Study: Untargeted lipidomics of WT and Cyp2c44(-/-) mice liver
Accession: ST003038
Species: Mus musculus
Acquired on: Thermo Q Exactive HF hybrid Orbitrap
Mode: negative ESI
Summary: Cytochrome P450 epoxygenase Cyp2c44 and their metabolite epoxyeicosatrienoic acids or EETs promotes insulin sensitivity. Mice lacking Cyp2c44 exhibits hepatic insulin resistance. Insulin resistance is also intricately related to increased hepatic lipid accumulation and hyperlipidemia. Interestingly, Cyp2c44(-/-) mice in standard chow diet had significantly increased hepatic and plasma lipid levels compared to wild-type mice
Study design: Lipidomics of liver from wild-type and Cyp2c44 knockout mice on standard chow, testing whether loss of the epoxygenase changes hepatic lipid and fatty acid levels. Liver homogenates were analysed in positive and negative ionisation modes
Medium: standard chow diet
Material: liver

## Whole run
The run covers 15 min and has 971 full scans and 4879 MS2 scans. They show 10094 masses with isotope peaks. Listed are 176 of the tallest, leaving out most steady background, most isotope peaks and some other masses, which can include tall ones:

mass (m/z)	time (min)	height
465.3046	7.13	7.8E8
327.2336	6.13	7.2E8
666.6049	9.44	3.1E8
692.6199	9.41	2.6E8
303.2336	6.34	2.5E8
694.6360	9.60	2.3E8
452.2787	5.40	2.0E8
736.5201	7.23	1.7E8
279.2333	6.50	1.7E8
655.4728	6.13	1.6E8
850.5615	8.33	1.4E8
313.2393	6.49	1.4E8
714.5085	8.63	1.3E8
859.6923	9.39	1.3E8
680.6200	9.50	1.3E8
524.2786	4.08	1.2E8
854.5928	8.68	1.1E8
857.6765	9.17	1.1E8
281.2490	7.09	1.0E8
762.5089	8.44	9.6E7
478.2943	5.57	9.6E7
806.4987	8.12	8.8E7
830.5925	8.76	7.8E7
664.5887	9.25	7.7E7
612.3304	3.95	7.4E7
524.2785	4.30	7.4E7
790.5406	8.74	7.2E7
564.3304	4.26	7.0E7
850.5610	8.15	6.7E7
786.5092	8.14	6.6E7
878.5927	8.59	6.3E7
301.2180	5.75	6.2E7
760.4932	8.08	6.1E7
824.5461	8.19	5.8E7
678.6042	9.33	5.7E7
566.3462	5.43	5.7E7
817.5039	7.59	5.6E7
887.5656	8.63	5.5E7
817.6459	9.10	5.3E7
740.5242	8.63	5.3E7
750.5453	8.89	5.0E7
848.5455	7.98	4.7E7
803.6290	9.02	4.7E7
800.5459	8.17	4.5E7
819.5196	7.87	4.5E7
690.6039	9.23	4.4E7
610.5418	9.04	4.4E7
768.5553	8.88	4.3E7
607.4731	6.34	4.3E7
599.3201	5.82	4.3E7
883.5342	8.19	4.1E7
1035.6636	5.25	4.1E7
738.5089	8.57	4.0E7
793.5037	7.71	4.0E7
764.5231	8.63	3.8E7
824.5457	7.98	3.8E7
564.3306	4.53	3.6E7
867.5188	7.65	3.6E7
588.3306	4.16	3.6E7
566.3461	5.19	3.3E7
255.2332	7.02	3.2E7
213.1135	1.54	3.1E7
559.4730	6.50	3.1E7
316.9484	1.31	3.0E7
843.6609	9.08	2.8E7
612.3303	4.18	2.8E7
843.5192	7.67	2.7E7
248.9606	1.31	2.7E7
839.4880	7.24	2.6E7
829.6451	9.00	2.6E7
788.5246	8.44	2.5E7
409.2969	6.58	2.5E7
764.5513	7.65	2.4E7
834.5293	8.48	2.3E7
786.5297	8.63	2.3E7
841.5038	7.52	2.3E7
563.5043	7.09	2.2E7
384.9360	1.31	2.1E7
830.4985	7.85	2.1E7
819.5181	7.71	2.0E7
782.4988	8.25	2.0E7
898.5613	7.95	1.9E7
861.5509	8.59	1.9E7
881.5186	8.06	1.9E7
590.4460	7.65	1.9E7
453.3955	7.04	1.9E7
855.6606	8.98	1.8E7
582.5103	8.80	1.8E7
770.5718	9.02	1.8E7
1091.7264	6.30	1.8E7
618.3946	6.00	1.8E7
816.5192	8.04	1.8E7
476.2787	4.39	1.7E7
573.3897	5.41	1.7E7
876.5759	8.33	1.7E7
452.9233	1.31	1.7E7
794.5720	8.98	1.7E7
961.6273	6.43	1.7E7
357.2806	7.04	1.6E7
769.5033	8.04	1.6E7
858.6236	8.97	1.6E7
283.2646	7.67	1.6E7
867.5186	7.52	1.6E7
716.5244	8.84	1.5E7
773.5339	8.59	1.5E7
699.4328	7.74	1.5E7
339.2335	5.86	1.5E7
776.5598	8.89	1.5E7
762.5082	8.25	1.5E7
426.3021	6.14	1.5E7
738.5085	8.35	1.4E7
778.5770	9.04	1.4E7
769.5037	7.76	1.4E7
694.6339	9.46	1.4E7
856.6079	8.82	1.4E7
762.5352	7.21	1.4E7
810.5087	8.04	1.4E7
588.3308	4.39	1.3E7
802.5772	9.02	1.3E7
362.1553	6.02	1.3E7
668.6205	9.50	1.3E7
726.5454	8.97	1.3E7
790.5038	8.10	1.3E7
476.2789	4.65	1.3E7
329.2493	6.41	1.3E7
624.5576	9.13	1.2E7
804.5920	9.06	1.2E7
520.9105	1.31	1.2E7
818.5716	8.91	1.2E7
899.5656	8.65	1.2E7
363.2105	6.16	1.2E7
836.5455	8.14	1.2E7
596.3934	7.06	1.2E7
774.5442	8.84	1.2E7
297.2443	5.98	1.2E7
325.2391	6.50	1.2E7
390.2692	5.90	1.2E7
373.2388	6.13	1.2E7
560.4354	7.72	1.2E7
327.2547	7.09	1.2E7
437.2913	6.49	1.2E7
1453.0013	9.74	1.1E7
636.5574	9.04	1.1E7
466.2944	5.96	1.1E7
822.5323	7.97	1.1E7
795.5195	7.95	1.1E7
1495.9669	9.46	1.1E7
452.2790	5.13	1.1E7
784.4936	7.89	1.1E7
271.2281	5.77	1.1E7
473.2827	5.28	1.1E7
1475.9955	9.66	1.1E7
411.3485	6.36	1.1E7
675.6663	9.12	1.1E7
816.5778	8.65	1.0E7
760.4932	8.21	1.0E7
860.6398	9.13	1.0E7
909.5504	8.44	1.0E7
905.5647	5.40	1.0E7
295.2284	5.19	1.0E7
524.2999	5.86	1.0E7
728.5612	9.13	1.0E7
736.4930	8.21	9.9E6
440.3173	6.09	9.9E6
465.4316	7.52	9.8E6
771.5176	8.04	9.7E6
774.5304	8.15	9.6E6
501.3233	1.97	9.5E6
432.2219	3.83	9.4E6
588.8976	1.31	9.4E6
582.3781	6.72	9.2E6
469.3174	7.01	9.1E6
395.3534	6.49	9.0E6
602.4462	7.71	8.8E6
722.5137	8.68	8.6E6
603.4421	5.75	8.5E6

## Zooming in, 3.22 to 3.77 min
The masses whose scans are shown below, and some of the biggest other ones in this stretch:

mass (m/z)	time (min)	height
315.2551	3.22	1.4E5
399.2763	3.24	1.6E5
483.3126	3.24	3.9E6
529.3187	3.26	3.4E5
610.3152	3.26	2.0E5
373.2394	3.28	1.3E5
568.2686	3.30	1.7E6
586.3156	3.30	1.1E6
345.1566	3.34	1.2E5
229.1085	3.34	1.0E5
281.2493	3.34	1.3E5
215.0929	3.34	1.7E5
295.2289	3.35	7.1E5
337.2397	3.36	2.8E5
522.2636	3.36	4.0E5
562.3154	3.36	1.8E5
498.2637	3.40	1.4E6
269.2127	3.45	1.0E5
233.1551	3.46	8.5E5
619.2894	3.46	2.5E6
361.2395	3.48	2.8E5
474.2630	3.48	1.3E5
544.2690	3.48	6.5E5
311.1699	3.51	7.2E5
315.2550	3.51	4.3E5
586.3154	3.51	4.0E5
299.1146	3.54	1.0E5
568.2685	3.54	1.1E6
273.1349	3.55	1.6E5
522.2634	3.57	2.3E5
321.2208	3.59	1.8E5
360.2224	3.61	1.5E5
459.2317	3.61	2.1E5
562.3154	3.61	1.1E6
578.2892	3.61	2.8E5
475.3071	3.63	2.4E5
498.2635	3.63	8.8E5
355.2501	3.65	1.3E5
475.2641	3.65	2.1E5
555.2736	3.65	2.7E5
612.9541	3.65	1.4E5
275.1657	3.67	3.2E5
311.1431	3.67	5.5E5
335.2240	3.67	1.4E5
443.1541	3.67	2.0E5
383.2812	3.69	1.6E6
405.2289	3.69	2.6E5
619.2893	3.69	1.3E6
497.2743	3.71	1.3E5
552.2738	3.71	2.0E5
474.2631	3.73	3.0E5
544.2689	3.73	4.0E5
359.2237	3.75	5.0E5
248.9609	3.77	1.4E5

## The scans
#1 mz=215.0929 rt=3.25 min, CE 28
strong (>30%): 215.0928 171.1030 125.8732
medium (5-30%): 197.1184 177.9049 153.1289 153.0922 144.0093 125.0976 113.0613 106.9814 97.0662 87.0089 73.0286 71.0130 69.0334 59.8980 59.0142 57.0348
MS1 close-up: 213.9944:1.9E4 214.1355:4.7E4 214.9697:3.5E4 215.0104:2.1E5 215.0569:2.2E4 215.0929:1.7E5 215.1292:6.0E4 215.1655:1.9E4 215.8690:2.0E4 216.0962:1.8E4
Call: Ion formula C10H15O5-; adduct and structure open. Estimated probability 1.00.
Annotated peaks: m/z 215.0928 C10H15O5- (precursor) | m/z 171.1030 C9H15O3- (loss of CO2) | m/z 153.0922 C9H13O2- (loss of CH2O3) | m/z 125.0976 C8H13O- (loss of C2H2O4) | m/z 113.0613 C6H9O2- | m/z 97.0662 C6H9O- | m/z 87.0089 C3H3O3- | m/z 73.0286 C3H5O2- | m/z 71.0130 C3H3O2- | m/z 59.0142 C2H3O2- | m/z 57.0348 C3H5O-

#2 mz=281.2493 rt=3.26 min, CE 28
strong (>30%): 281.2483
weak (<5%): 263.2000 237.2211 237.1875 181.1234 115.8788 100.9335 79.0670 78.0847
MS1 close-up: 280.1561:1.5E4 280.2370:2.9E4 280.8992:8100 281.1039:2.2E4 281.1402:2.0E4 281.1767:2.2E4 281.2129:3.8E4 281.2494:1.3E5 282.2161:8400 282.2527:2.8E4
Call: A weak lead: FA 18:1, C18H34O2, [M-H]-.

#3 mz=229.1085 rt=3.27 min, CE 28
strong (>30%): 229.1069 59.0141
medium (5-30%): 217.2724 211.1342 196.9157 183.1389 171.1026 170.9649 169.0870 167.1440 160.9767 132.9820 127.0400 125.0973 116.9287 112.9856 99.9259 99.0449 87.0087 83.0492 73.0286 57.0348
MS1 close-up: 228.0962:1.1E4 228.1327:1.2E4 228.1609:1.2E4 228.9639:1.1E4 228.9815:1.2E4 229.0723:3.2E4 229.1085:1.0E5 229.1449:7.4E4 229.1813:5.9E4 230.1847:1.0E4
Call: Candidate ion formulas, none certain: C11H17O5-, score 0.63. If right, neutral C11H18O5, [M-H]-. If C11H17O5-: peaks explained: 171.1026 C9H15O3-, 169.0870 C9H13O3-, 127.0400 C6H7O3-, 125.0973 C8H13O-, 99.0449 C5H7O2-, 87.0087 C3H3O3-, 59.0141 C2H3O2-, 57.0348 C3H5O-. The spectrum may be mixed.

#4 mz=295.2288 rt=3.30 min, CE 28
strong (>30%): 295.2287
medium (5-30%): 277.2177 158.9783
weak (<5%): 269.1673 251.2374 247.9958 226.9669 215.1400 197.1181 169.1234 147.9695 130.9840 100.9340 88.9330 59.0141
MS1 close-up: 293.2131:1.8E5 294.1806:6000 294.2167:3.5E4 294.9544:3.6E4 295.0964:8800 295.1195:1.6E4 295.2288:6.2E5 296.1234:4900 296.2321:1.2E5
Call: Ion formula C18H31O3-; adduct and structure open. A better scan would help confirm this. Estimated probability 0.98.
Annotated peaks: m/z 295.2287 C18H31O3- (precursor) | m/z 277.2177 C18H29O2- (loss of H2O) | m/z 197.1181 C11H17O3- (loss of C7H14) | m/z 169.1234 C10H17O2- | m/z 59.0141 C2H3O2-

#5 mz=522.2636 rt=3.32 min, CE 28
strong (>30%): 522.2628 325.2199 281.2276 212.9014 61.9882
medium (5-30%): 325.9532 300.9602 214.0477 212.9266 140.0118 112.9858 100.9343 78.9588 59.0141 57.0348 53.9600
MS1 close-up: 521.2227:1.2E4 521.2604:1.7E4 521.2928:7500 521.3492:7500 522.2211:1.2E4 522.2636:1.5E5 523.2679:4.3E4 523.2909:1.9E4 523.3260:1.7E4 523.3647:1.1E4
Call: Ion formula C27H41NO7P-; adduct and structure open. This ion alone may not settle the call.

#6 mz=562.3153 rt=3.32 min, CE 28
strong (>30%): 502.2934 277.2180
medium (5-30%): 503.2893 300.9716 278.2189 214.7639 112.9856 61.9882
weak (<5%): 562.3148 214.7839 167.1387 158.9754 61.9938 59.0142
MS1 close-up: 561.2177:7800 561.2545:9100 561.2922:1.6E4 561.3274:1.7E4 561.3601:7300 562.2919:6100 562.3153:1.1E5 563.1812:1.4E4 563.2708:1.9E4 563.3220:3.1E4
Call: lysophosphatidylcholine; LPC 18:3; C26H48NO7P; [M+HCOO]-.
Annotated peaks: m/z 562.3148 C27H49NO9P- (precursor) | m/z 502.2934 C25H45NO7P- (loss of C2H4O2) | m/z 277.2180 C18H29O2- | m/z 59.0142 C2H3O2-

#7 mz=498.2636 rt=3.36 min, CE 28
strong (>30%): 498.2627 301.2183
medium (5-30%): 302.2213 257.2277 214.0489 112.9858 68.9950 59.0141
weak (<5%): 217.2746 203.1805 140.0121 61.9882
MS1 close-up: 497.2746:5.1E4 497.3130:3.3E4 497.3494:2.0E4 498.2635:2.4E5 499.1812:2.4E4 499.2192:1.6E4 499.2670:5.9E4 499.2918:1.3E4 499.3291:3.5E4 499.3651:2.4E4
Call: Fragments are those of a lysophosphatidylethanolamine. Mass fits LPE 20:5, C25H42NO7P, as [M-H]-.
Annotated peaks: m/z 498.2627 C25H41NO7P- (precursor) | m/z 301.2183 C20H29O2- | m/z 257.2277 C19H29- | m/z 214.0489 C5H13NO6P- | m/z 203.1805 C15H23- | m/z 140.0121 C2H7NO4P- | m/z 59.0141 C2H3O2-

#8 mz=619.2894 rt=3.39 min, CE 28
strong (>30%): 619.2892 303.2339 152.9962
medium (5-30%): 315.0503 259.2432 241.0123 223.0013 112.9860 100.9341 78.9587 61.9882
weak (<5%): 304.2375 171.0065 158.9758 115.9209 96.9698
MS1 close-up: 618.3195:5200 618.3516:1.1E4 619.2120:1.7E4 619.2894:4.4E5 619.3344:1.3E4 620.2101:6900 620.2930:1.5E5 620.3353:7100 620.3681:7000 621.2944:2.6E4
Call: lysophosphatidylinositol; LPI 20:4; C29H49O12P; [M-H]-.
Annotated peaks: m/z 619.2892 C29H48O12P- (precursor) | m/z 303.2339 C20H31O2- | m/z 259.2432 C19H31- | m/z 241.0123 C6H10O8P- | m/z 223.0013 C6H8O7P- | m/z 171.0065 C3H8O6P- | m/z 152.9962 C3H6O5P- | m/z 96.9698 H2O4P- | m/z 78.9587 O3P-

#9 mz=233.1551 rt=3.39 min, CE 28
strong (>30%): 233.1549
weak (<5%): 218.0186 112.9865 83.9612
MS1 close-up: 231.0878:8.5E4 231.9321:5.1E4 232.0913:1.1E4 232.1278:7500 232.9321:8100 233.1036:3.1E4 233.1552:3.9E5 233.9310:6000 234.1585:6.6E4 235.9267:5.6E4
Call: Ion formula probably C15H21O2-.

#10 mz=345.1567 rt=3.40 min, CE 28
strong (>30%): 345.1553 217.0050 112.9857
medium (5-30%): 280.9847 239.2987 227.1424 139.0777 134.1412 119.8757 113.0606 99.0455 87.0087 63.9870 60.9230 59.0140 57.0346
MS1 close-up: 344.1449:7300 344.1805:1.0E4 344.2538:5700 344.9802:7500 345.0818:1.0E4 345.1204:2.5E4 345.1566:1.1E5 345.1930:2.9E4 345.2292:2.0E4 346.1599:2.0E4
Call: Ion formula probably C16H25O8-. This spectrum alone may not be enough to confirm it.

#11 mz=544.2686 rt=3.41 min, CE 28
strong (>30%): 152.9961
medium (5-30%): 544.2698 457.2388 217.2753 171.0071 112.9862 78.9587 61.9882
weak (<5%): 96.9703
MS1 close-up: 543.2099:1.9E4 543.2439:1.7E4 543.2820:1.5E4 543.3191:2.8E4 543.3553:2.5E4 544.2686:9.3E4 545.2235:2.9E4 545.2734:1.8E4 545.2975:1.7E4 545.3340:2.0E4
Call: Ion formula C26H43NO9P-; adduct and structure open. Estimated probability 1.00. Likely class: Glycerophospholipids.
Annotated peaks: m/z 544.2698 C26H43NO9P- (precursor) | m/z 171.0071 C3H8O6P- | m/z 152.9961 C3H6O5P- | m/z 96.9703 H2O4P- | m/z 78.9587 O3P-

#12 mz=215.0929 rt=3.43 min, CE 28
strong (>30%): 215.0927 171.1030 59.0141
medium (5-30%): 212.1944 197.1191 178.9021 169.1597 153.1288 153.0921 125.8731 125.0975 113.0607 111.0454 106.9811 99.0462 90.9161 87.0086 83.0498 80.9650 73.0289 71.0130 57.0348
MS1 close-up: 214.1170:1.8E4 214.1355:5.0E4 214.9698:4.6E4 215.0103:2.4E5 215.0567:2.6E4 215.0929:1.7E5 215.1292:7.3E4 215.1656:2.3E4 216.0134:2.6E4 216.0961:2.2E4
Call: Ion formula C10H15O5-; adduct and structure open. Estimated probability 1.00.
Annotated peaks: m/z 215.0927 C10H15O5- (precursor) | m/z 171.1030 C9H15O3- (loss of CO2) | m/z 153.0921 C9H13O2- (loss of CH2O3) | m/z 125.0975 C8H13O- (loss of C2H2O4) | m/z 113.0607 C6H9O2- | m/z 111.0454 C6H7O2- | m/z 99.0462 C5H7O2- | m/z 87.0086 C3H3O3- | m/z 83.0498 C5H7O- | m/z 73.0289 C3H5O2- | m/z 71.0130 C3H3O2- | m/z 59.0141 C2H3O2- | m/z 57.0348 C3H5O-

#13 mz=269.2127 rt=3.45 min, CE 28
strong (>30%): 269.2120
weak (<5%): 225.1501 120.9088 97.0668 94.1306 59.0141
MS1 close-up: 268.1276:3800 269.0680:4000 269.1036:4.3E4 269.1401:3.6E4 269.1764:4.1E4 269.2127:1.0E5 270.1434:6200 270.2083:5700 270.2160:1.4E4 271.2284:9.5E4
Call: Ion formula C16H29O3-; adduct and structure open. Estimated probability 0.96.
Annotated peaks: m/z 269.2120 C16H29O3- (precursor) | m/z 225.1501 C13H21O3- (loss of C3H8) | m/z 97.0668 C6H9O- | m/z 59.0141 C2H3O2-

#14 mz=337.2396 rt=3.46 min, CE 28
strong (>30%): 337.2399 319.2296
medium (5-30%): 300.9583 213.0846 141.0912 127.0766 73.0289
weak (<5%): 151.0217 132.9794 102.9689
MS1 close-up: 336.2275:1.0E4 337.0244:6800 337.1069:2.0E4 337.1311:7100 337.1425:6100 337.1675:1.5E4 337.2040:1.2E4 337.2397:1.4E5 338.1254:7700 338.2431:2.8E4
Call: Ion formula C20H33O4-; adduct and structure open. Estimated probability 0.93.
Annotated peaks: m/z 337.2399 C20H33O4- (precursor) | m/z 319.2296 C20H31O3- (loss of H2O) | m/z 127.0766 C7H11O2- | m/z 73.0289 C3H5O2-

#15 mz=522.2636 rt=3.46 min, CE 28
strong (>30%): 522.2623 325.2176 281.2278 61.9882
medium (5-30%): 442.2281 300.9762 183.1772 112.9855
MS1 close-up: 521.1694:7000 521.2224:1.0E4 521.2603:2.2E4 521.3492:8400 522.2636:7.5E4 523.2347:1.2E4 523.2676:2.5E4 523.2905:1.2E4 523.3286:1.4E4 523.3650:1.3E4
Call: Ion formula probably C27H41NO7P-. Estimated probability 0.82. Likely class: Glycerophospholipids. A better scan would help confirm this.
Annotated peaks: m/z 522.2623 C27H41NO7P- (precursor) | m/z 442.2281 C26H35O4P-• | m/z 325.2176 C22H29O2- | m/z 281.2278 C21H29-

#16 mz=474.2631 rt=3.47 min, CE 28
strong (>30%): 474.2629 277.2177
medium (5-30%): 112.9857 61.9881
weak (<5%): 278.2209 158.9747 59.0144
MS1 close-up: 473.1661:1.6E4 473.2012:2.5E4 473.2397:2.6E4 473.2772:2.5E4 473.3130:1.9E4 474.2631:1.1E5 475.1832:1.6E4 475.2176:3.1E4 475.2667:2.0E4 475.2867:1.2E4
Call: Level 3: LPE 18:3 | C23H42NO7P | [M-H]-.
Annotated peaks: m/z 474.2629 C23H41NO7P- (precursor) | m/z 277.2177 C18H29O2- | m/z 59.0144 C2H3O2-

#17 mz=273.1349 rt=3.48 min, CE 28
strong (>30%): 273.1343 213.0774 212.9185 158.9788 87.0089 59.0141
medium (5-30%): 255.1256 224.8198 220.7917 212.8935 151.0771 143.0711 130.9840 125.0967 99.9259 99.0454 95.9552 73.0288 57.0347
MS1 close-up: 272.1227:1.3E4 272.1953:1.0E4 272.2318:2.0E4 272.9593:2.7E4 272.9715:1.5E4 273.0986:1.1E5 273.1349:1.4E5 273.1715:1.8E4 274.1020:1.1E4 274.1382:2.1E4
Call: Ion formula probably C13H21O6-. Estimated probability 0.51. The spectrum may be mixed.
Annotated peaks: m/z 273.1343 C13H21O6- (precursor) | m/z 213.0774 C10H13O5- (loss of C3H8O) | m/z 151.0771 C9H11O2- | m/z 143.0711 C7H11O3- | m/z 125.0967 C8H13O- | m/z 99.0454 C5H7O2- | m/z 87.0089 C3H3O3- | m/z 73.0288 C3H5O2- | m/z 59.0141 C2H3O2- | m/z 57.0347 C3H5O-

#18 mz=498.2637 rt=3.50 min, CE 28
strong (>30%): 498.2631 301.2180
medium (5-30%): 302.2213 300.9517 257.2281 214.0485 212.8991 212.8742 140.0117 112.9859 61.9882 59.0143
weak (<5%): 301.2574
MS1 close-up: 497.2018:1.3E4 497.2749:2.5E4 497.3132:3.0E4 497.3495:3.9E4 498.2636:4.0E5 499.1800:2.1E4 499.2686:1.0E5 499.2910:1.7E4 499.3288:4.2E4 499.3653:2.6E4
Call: Level 3: LPE 20:5 | C25H42NO7P | [M-H]-. Double-bond position and branching are not determined.
Annotated peaks: m/z 498.2631 C25H41NO7P- (precursor) | m/z 301.2180 C20H29O2- | m/z 257.2281 C19H29- | m/z 214.0485 C5H13NO6P- | m/z 140.0117 C2H7NO4P- | m/z 59.0143 C2H3O2-

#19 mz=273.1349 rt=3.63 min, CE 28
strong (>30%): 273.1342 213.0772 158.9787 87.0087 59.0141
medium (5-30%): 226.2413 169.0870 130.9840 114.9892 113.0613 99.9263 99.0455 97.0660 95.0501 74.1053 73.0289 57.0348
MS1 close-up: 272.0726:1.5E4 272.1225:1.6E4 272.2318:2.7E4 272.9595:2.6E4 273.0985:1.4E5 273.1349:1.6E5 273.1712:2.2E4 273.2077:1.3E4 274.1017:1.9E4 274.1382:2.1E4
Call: Ion formula probably C13H21O6-. Estimated probability 0.51. The spectrum may be mixed.
Annotated peaks: m/z 273.1342 C13H21O6- (precursor) | m/z 213.0772 C10H13O5- (loss of C3H8O) | m/z 169.0870 C9H13O3- | m/z 113.0613 C6H9O2- | m/z 99.0455 C5H7O2- | m/z 97.0660 C6H9O- | m/z 95.0501 C6H7O- | m/z 87.0087 C3H3O3- | m/z 73.0289 C3H5O2- | m/z 59.0141 C2H3O2- | m/z 57.0348 C3H5O-

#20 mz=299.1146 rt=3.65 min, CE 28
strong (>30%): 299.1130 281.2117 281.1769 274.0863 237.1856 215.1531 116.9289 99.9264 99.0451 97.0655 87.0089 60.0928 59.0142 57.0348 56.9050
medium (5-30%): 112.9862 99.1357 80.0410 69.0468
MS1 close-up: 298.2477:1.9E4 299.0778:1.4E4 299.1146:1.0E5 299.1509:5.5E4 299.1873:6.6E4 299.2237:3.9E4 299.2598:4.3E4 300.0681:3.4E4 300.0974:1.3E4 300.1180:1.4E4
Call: Ion formula probably C14H19O7-. This ion alone may not settle the call. The spectrum may be mixed.

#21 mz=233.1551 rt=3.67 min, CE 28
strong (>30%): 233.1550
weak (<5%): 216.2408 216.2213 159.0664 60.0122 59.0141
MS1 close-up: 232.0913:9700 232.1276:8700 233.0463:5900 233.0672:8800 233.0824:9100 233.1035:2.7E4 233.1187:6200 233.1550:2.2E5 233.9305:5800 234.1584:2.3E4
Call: Ion formula C15H21O2-; adduct and structure open. A better scan would help confirm this.

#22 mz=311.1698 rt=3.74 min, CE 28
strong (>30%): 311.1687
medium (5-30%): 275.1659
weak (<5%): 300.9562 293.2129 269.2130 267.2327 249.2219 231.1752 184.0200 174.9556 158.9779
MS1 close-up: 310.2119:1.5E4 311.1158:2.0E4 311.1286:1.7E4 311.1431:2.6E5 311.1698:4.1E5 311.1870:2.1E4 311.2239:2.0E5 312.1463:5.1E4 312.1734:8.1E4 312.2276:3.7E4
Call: Candidate ion formulas, none certain: C17H27O3S-, score 0.41. The spectrum may be mixed.

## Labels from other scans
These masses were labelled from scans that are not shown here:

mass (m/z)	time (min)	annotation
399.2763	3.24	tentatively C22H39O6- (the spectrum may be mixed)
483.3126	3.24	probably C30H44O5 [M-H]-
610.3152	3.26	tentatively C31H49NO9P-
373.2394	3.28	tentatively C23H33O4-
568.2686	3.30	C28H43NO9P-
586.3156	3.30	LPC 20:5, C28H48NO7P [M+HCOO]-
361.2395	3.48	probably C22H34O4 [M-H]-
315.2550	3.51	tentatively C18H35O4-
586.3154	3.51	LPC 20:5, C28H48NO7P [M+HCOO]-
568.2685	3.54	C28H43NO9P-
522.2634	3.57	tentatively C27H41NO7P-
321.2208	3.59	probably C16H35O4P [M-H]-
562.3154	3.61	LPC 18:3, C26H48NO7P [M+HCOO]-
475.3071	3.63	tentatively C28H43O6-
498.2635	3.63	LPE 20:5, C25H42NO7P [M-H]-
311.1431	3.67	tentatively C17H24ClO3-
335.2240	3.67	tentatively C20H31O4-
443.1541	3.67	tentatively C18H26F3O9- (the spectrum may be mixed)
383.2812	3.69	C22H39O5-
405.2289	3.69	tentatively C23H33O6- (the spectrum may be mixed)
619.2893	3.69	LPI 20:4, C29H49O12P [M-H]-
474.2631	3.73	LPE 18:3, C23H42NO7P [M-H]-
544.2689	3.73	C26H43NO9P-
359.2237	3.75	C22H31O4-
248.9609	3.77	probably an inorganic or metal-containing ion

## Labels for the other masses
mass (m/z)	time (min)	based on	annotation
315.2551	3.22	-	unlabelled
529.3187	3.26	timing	probably [M+HCOO]- of the molecule that gives 483.3126 (C30H44O5)
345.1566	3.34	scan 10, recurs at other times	tentatively C16H25O8- (perhaps background, or a peak's tail)
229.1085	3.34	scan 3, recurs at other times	unlabelled (perhaps background, or a peak's tail)
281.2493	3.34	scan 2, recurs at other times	tentatively FA 18:1, C18H34O2 [M-H]- (perhaps background, or a peak's tail)
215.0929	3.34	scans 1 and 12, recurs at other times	C10H15O5- (perhaps background, or a peak's tail)
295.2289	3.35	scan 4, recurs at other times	probably C18H31O3- (perhaps background, or a peak's tail)
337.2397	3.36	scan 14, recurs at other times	C20H33O4- (perhaps background, or a peak's tail)
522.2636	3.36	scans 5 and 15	probably C27H41NO7P-
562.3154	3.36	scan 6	LPC 18:3, C26H48NO7P [M+HCOO]-
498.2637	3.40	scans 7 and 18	LPE 20:5, C25H42NO7P [M-H]-
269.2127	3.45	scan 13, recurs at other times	C16H29O3- (perhaps background, or a peak's tail)
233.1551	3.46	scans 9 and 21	tentatively C15H21O2-
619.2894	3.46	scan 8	LPI 20:4, C29H49O12P [M-H]-
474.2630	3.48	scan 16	LPE 18:3, C23H42NO7P [M-H]-
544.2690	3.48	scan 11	C26H43NO9P-
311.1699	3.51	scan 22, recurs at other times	unlabelled (perhaps background, or a peak's tail)
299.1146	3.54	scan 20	tentatively C14H19O7- (the spectrum may be mixed)
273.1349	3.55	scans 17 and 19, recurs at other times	tentatively C13H21O6- (the spectrum may be mixed) (perhaps background, or a peak's tail)
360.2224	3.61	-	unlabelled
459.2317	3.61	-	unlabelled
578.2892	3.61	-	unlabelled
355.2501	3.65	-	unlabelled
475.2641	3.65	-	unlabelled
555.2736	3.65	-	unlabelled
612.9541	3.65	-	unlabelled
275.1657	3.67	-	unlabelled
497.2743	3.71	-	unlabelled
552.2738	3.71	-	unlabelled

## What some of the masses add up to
- At 3.24 min, 2 masses probably come from one molecule, C30H44O5: 483.3126 [M-H]- and 529.3187 [M+HCOO]-.